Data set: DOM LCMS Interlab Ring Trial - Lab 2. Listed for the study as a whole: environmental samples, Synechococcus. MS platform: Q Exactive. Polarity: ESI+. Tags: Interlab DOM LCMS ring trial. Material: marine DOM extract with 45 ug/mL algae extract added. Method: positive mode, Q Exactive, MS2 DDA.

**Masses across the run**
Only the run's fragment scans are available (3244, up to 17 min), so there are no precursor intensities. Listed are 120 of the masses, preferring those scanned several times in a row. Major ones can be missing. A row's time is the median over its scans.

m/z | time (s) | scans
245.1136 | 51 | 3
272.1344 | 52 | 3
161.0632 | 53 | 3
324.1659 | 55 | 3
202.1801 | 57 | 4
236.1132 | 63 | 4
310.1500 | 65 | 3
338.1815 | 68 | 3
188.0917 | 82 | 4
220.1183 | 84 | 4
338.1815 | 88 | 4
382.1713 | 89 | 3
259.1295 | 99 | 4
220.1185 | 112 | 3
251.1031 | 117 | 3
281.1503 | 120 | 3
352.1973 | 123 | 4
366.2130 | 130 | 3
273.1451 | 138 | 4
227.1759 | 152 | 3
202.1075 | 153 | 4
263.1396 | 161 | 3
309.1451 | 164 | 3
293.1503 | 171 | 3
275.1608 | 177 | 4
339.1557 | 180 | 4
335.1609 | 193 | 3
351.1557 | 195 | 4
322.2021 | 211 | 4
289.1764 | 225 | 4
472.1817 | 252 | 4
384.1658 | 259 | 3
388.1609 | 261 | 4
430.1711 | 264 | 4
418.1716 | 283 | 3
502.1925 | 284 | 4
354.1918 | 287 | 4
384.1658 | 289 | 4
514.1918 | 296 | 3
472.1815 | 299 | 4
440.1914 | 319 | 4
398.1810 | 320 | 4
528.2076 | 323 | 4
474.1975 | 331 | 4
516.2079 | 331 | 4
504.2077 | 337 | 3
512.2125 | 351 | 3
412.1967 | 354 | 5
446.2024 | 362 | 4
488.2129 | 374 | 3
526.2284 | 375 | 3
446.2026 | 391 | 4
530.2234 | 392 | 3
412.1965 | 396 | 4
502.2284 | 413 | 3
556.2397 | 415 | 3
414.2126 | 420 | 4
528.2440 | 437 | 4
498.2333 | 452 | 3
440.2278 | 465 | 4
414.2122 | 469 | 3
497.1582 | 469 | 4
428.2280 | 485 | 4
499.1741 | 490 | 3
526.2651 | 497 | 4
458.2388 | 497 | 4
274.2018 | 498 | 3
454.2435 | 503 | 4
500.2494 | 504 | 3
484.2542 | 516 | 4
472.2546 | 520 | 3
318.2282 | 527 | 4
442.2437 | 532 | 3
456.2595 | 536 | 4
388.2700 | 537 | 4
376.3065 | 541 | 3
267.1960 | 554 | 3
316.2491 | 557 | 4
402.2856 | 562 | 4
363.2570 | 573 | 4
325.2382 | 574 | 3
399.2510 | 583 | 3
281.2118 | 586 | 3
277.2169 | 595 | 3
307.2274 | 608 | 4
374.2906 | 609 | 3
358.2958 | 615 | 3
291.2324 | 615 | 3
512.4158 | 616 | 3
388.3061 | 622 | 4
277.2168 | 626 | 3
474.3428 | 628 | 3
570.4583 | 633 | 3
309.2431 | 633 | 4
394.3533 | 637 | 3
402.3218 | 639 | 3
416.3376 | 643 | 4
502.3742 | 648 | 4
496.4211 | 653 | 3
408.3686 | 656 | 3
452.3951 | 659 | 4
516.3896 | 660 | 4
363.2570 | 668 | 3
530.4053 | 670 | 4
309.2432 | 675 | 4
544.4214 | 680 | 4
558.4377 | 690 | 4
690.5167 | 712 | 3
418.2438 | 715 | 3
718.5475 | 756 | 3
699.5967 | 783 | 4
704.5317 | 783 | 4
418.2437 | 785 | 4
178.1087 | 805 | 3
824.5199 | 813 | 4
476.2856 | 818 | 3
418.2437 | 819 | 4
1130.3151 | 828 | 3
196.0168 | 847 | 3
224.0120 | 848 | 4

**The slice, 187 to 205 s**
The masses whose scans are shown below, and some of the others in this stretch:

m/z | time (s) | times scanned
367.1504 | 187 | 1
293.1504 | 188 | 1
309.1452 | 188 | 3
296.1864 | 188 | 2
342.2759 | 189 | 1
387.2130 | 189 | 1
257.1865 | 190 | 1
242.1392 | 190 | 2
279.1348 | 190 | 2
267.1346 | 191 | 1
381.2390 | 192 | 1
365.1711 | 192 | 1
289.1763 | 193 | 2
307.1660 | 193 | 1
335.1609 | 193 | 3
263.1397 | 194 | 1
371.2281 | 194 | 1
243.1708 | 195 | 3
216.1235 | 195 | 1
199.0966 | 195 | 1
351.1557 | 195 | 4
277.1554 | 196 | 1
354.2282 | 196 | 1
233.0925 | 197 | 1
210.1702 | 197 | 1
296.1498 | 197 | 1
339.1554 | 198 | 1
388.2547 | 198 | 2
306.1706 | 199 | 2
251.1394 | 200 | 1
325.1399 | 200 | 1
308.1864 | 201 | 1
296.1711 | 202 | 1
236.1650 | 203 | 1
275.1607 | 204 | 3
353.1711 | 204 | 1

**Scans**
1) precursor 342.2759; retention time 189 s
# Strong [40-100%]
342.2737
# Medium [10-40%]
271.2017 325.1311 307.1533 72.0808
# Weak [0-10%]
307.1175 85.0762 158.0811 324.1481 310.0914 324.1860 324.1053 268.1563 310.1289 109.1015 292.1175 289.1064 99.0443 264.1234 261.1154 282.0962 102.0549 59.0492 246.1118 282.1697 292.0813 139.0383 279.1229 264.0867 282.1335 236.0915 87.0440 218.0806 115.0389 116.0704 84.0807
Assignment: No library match. No confident formula. Small ions: 158.0811 C7H12NO3+, 116.0704 C5H10NO2+, 115.0389 C5H7O3+, 109.1015 C8H13+, 102.0549 C4H8NO2+, 99.0443 C5H7O2+, 87.0440 C4H7O2+, 85.0762 C4H9N2+, 84.0807 C5H10N+, 72.0808 C4H10N+, 59.0492 C3H7O+.

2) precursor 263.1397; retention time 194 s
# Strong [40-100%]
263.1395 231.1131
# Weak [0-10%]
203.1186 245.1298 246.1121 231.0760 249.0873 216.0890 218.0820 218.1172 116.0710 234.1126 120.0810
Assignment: Ion formula C14H19N2O3+; adduct and structure open. Estimated probability 0.99.
Peak formulas, by exact mass:
- 263.1395 C14H19N2O3+ (precursor)
- 246.1121 C14H16NO3+
- 231.1131 C13H15N2O2+
- 203.1186 C12H15N2O+

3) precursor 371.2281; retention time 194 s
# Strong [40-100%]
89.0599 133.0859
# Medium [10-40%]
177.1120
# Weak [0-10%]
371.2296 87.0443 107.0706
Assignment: Ion formula C16H35O9+; adduct and structure open. Estimated probability 0.99. Class: Organooxygen compounds.
Peak formulas, by exact mass:
- 371.2296 C16H35O9+ (precursor)
- 177.1120 C8H17O4+
- 133.0859 C6H13O3+
- 89.0599 C4H9O2+
- 87.0443 C4H7O2+

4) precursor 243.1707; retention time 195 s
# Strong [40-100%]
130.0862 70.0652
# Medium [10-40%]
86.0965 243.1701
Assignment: Likely formula C12H22N2O3 ([M+H]+, ion C12H23N2O3+). Estimated probability 0.98. Class: Carboxylic acids and derivatives.
Peak formulas, by exact mass:
- 243.1701 C12H23N2O3+ (precursor)
- 130.0862 C6H12NO2+
- 86.0965 C5H12N+
- 70.0652 C4H8N+

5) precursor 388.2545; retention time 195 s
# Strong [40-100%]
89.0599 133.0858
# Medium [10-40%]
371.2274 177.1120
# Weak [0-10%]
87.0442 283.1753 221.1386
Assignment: Octaethylene glycol, OCCOCCOCCOCCOCCOCCOCCOCCO; C16H34O9, [M+NH4]+. No standard was run. Estimated probability 0.92. Class: Organooxygen compounds.
Structure candidates for C16H34O9 [M+NH4]+, most likely first:
- Octaethylene glycol, OCCOCCOCCOCCOCCOCCOCCOCCO 0.92
- other 0.08
Peak formulas, by exact mass:
- 371.2274 C16H35O9+
- 177.1120 C8H17O4+ from *CCOCCOCCOCCO
- 133.0858 C6H13O3+ from *CCOCCOCCO
- 89.0599 C4H9O2+ from *CCOCCO

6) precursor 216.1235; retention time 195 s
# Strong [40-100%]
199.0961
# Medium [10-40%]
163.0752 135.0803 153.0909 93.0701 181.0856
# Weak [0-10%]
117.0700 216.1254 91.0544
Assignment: Likely formula C10H14O4 ([M+NH4]+, ion C10H18NO4+). Estimated probability 0.96.
Structure candidates for C10H14O4 [M+NH4]+, most likely first:
- 5-[2-(5-oxooxolan-2-yl)ethyl]oxolan-2-one, O=C1CCC(CCC2CCC(=O)O2)O1 0.05
- 5-methyl-5-[(5-oxooxolan-2-yl)methyl]oxolan-2-one, CC1(CC2CCC(=O)O2)CCC(=O)O1 0.05
- other 0.90
Peak formulas, by exact mass:
- 216.1254 C10H18NO4+ (precursor)
- 199.0961 C10H15O4+
- 181.0856 C10H13O3+
- 163.0752 C10H11O2+
- 153.0909 C9H13O2+
- 135.0803 C9H11O+
- 117.0700 C9H9+
- 93.0701 C7H9+

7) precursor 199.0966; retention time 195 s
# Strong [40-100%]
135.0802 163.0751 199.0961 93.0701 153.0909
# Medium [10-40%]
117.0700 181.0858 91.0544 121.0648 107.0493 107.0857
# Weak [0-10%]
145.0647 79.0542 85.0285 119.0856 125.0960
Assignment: Comes out with scan 6, and the two masses fit one molecule, C10H14O4, as [M+NH4]+ there and [M+H]+ here. That would make the ion C10H15O4+.
Peak formulas, by exact mass:
- 199.0961 C10H15O4+ (precursor)
- 181.0858 C10H13O3+
- 163.0751 C10H11O2+
- 153.0909 C9H13O2+
- 145.0647 C10H9O+
- 135.0802 C9H11O+
- 121.0648 C8H9O+
- 117.0700 C9H9+
- 107.0857 C8H11+
- 107.0493 C7H7O+
- 93.0701 C7H9+
- 91.0544 C7H7+
- 85.0285 C4H5O2+
- 79.0542 C6H7+

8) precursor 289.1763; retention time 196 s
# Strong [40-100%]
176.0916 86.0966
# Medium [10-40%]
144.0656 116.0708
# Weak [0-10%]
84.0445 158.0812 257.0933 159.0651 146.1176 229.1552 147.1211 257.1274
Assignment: Likely formula C13H24N2O5 ([M+H]+, ion C13H25N2O5+). Estimated probability 0.98. Class: Carboxylic acids and derivatives.
Peak formulas, by exact mass:
- 176.0916 C7H14NO4+
- 159.0651 C7H11O4+
- 158.0812 C7H12NO3+
- 146.1176 C7H16NO2+
- 144.0656 C6H10NO3+
- 116.0708 C5H10NO2+
- 86.0966 C5H12N+
- 84.0445 C4H6NO+

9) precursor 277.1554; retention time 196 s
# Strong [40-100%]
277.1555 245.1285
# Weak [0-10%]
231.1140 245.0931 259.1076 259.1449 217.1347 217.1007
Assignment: Best ion formula, uncertain: C15H21N2O3+. Estimated probability 0.64.
Peak formulas, by exact mass:
- 277.1555 C15H21N2O3+ (precursor)
- 259.1449 C15H19N2O2+
- 245.1285 C14H17N2O2+
- 231.1140 C13H15N2O2+

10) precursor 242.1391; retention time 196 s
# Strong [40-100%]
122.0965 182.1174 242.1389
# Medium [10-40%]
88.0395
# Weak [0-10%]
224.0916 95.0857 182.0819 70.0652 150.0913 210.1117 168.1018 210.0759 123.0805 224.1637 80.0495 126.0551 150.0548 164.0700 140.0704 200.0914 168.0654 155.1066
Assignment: Ion formula C12H20NO4+; adduct and structure open. Estimated probability 1.00. Class: Carboxylic acids and derivatives.
Peak formulas, by exact mass:
- 242.1389 C12H20NO4+ (precursor)
- 210.1117 C11H16NO3+
- 182.1174 C10H16NO2+
- 182.0819 C9H12NO3+
- 168.1018 C9H14NO2+
- 150.0913 C9H12NO+
- 126.0551 C6H8NO2+
- 122.0965 C8H12N+
- 95.0857 C7H11+
- 88.0395 C3H6NO2+
- 80.0495 C5H6N+
- 70.0652 C4H8N+

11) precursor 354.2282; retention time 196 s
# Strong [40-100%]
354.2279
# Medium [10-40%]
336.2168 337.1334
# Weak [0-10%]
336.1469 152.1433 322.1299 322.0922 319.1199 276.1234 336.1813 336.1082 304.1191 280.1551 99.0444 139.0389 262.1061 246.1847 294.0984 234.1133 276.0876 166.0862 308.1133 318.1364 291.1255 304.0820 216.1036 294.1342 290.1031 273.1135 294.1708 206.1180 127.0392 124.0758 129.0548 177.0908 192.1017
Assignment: Tentatively CC(C)(C)c1ccc(CCCNC(C=O)C(O)C(O)C(O)CO)cc1 or a related isomer (C19H31NO5, [M+H]+).

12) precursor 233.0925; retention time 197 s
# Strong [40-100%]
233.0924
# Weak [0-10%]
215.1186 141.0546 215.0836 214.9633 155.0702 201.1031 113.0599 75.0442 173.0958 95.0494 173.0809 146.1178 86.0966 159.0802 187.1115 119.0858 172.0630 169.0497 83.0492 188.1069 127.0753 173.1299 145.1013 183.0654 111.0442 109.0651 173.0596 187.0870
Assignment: Best ion formula, uncertain: C12H13N2O3+. This spectrum alone may not be enough to confirm it.

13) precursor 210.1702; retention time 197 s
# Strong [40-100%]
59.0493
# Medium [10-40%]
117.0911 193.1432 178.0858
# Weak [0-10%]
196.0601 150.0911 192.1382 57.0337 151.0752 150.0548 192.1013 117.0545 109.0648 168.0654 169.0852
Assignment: Likely formula C9H20O4 ([M+NH4]+, ion C9H24NO4+). Estimated probability 0.97. Class: Organooxygen compounds.
Peak formulas, by exact mass:
- 193.1432 C9H21O4+
- 117.0911 C6H13O2+
- 109.0648 C7H9O+
- 59.0493 C3H7O+
- 57.0337 C3H5O+

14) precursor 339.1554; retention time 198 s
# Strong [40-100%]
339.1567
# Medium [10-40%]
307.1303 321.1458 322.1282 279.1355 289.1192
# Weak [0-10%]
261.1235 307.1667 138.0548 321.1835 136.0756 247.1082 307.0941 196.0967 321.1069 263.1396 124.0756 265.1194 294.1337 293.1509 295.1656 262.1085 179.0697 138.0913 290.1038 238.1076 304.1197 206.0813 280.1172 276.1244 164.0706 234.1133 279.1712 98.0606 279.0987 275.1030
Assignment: Ion formula C16H23N2O6+; adduct and structure open. Estimated probability 0.98.
Peak formulas, by exact mass:
- 339.1567 C16H23N2O6+ (precursor)
- 322.1282 C16H20NO6+
- 321.1458 C16H21N2O5+
- 307.1303 C15H19N2O5+
- 295.1656 C15H23N2O4+
- 294.1337 C15H20NO5+
- 293.1509 C15H21N2O4+
- 290.1038 C15H16NO5+
- 289.1192 C15H17N2O4+
- 280.1172 C14H18NO5+
- 279.0987 C13H15N2O5+
- 276.1244 C15H18NO4+
- 275.1030 C14H15N2O4+
- 265.1194 C13H17N2O4+
- 263.1396 C14H19N2O3+
- 262.1085 C14H16NO4+
- 261.1235 C14H17N2O3+
- 247.1082 C13H15N2O3+
- 238.1076 C12H16NO4+
- 234.1133 C13H16NO3+
- 206.0813 C11H12NO3+
- 196.0967 C10H14NO3+
- 179.0697 C10H11O3+
- 164.0706 C9H10NO2+
- 138.0913 C8H12NO+
- 138.0548 C7H8NO2+
- 136.0756 C8H10NO+
- 124.0756 C7H10NO+
- 98.0606 C5H8NO+

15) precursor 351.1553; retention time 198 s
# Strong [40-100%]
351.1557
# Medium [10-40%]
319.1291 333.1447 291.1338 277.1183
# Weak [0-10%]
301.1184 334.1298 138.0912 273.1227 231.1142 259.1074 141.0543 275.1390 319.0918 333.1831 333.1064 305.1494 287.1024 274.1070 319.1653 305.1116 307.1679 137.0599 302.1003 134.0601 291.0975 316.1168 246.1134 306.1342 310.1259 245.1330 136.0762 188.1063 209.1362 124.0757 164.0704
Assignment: Ion formula C17H23N2O6+; adduct and structure open. Estimated probability 0.97.
Peak formulas, by exact mass:
- 351.1557 C17H23N2O6+ (precursor)
- 334.1298 C17H20NO6+
- 333.1447 C17H21N2O5+
- 319.1291 C16H19N2O5+
- 316.1168 C17H18NO5+
- 306.1342 C16H20NO5+
- 305.1494 C16H21N2O4+
- 301.1184 C16H17N2O4+
- 291.1338 C15H19N2O4+
- 291.0975 C14H15N2O5+
- 287.1024 C15H15N2O4+
- 277.1183 C14H17N2O4+
- 275.1390 C15H19N2O3+
- 274.1070 C15H16NO4+
- 273.1227 C15H17N2O3+
- 259.1074 C14H15N2O3+
- 246.1134 C14H16NO3+
- 188.1063 C12H14NO+
- 164.0704 C9H10NO2+
- 141.0543 C7H9O3+
- 138.0912 C8H12NO+
- 137.0599 C8H9O2+
- 136.0762 C8H10NO+
- 134.0601 C8H8NO+
- 124.0757 C7H10NO+

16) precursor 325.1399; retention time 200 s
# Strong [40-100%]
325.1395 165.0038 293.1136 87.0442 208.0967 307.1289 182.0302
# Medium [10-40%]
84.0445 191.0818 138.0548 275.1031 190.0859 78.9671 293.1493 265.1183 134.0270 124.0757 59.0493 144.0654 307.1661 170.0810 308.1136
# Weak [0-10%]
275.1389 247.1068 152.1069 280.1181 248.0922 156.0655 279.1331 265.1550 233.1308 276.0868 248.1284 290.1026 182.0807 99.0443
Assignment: Likely formula C15H20N2O6 ([M+H]+, ion C15H21N2O6+). Estimated probability 0.72.
Peak formulas, by exact mass:
- 325.1395 C15H21N2O6+ (precursor)
- 308.1136 C15H18NO6+
- 307.1289 C15H19N2O5+
- 293.1136 C14H17N2O5+
- 290.1026 C15H16NO5+
- 280.1181 C14H18NO5+
- 279.1331 C14H19N2O4+
- 276.0868 C14H14NO5+
- 275.1031 C14H15N2O4+
- 265.1183 C13H17N2O4+
- 248.1284 C14H18NO3+
- 248.0922 C13H14NO4+
- 247.1068 C13H15N2O3+
- 208.0967 C11H14NO3+
- 191.0818 C10H11N2O2+
- 190.0859 C11H12NO2+
- 182.0807 C9H12NO3+
- 170.0810 C8H12NO3+
- 156.0655 C7H10NO3+
- 152.1069 C9H14NO+
- 144.0654 C6H10NO3+
- 138.0548 C7H8NO2+
- 124.0757 C7H10NO+
- 99.0443 C5H7O2+
- 87.0442 C4H7O2+
- 84.0445 C4H6NO+
- 59.0493 C3H7O+

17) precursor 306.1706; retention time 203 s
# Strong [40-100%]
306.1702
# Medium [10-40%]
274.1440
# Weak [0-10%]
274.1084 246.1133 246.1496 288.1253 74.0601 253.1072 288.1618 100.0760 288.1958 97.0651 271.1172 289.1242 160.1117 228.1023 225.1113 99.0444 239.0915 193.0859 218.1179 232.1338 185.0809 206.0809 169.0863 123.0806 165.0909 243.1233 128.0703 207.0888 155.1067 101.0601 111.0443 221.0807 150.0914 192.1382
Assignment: Ion formula C17H24NO4+; adduct and structure open. Estimated probability 0.95.
Peak formulas, by exact mass:
- 306.1702 C17H24NO4+ (precursor)
- 274.1440 C16H20NO3+
- 246.1496 C15H20NO2+
- 246.1133 C14H16NO3+
- 232.1338 C14H18NO2+
- 228.1023 C14H14NO2+
- 221.0807 C12H13O4+
- 218.1179 C13H16NO2+
- 206.0809 C11H12NO3+
- 193.0859 C11H13O3+
- 192.1382 C12H18NO+
- 185.0809 C9H13O4+
- 169.0863 C9H13O3+
- 165.0909 C10H13O2+
- 160.1117 C11H14N+
- 155.1067 C9H15O2+
- 150.0914 C9H12NO+
- 128.0703 C6H10NO2+
- 111.0443 C6H7O2+
- 101.0601 C5H9O2+
- 100.0760 C5H10NO+
- 99.0444 C5H7O2+
- 97.0651 C6H9O+
- 74.0601 C3H8NO+

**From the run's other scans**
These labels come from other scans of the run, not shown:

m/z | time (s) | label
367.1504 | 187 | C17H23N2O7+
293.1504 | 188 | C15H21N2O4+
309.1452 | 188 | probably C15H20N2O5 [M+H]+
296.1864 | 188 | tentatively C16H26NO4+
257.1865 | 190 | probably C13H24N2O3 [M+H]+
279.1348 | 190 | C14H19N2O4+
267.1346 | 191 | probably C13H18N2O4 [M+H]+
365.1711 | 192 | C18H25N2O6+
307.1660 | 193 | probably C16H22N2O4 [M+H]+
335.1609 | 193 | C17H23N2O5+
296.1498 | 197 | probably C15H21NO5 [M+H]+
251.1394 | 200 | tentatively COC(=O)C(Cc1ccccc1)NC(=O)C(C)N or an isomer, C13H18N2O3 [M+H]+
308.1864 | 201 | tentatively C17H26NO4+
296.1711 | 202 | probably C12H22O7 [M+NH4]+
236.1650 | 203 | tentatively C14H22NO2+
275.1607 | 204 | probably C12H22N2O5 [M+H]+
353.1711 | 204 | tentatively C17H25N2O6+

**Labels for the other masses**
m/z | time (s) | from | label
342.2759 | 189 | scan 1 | unlabelled
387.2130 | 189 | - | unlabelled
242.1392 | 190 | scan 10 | C12H20NO4+
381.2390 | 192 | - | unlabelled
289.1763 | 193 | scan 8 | probably C13H24N2O5 [M+H]+
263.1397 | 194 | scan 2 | C14H19N2O3+
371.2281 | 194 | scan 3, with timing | probably [M+H]+ of the molecule that gives 388.2547 (Octaethylene glycol), usually a lab contaminant
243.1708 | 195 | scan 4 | probably C12H22N2O3 [M+H]+
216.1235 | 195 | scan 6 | probably C10H14O4 [M+NH4]+
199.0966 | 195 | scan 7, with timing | probably [M+H]+ of the molecule that gives 216.1235 (C10H14O4)
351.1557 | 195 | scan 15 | C17H23N2O6+
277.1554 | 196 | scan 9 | tentatively C15H21N2O3+
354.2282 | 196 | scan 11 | tentatively CC(C)(C)c1ccc(CCCNC(C=O)C(O)C(O)C(O)CO)cc1 or an isomer, C19H31NO5 [M+H]+
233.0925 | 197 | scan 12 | tentatively C12H13N2O3+
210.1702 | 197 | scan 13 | probably C9H20O4 [M+NH4]+
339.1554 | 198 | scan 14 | C16H23N2O6+
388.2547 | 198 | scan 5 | Octaethylene glycol, C16H34O9 [M+NH4]+, usually a lab contaminant
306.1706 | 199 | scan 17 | C17H24NO4+
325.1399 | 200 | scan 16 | probably C15H20N2O6 [M+H]+

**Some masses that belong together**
- At 195 s, 2 masses probably come from one molecule, C10H14O4: 216.1235 [M+NH4]+ and 199.0966 [M+H]+.
- At 198 s, 2 masses probably come from one molecule, Octaethylene glycol (C16H34O9), usually a lab contaminant: 388.2547 [M+NH4]+ and 371.2281 [M+H]+.